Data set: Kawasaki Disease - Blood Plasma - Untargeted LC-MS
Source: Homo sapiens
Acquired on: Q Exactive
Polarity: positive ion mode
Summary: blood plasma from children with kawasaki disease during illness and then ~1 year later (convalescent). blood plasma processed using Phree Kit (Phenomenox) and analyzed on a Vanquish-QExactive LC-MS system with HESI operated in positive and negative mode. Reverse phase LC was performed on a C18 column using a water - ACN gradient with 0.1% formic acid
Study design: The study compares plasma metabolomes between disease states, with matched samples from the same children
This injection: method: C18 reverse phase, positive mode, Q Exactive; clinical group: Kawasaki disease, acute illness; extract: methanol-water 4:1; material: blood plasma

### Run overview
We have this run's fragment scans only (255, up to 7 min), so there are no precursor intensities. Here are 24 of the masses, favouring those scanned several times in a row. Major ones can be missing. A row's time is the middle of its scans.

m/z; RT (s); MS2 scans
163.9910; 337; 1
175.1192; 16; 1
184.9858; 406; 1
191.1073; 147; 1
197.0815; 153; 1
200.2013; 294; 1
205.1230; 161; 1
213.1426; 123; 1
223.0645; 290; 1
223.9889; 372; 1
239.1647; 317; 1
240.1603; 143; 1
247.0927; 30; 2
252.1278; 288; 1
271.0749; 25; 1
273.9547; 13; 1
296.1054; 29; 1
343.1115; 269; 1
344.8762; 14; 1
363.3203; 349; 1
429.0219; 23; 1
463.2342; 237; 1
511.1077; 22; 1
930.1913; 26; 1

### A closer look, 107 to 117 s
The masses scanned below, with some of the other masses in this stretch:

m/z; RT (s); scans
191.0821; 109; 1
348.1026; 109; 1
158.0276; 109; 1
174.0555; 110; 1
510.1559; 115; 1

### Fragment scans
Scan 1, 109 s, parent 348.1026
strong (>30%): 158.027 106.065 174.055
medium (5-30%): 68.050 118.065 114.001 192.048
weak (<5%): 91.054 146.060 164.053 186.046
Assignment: C16H18N3O4S+; most likely C16H17N3O4S as [M+H]+. No structure assigned. Class: Lactams.
Peak assignments:
192.048: C10H10NOS+
174.055: C10H8NO2+
158.027: C6H8NO2S+
118.065: C8H8N+
114.001: C4H4NOS+
106.065: C7H8N+
91.054: C7H7+
68.050: C4H6N+

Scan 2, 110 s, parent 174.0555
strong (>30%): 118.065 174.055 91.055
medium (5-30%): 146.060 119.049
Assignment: Composition C10H8NO2+; not identified further.
Peak assignments:
174.055: C10H8NO2+ precursor
146.060: C9H8NO+ (CO lost)
119.049: C8H7O+ (C2HNO lost)
118.065: C8H8N+ (C2O2 lost)
91.055: C7H7+ (C3HNO2 lost)

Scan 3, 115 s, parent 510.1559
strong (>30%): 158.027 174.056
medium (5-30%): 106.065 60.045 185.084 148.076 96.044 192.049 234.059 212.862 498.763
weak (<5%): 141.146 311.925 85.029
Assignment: C22H28N3O9S+; most likely C22H27N3O9S as [M+H]+. No structure assigned. Class: Lactams.
Peak assignments:
234.059: C12H12NO2S+
192.049: C10H10NOS+
185.084: C12H11NO+•
174.056: C10H8NO2+
158.027: C6H8NO2S+
148.076: C9H10NO+
106.065: C7H8N+
96.044: C5H6NO+
85.029: C4H5O2+
60.045: C2H6NO+
Possible structures for C22H27N3O9S [M+H]+ (probability):
CC1=C(C(=O)O)N2C(=O)C(NC(=O)C(N=CC(O)C(O)C(O)C(O)CO)c3ccccc3)C2SC1 0.14
CC1=C(C(=O)O)N2C(=O)C(NC(=O)C(NC3OC(CO)C(O)C(O)C3O)c3ccccc3)C2SC1 (in silico) 0.05
other 0.81

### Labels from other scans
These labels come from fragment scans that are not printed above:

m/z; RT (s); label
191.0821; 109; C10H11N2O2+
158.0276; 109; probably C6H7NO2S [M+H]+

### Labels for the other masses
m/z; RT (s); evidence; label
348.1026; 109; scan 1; probably C16H17N3O4S [M+H]+
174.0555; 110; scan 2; C10H8NO2+
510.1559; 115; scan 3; probably C22H27N3O9S [M+H]+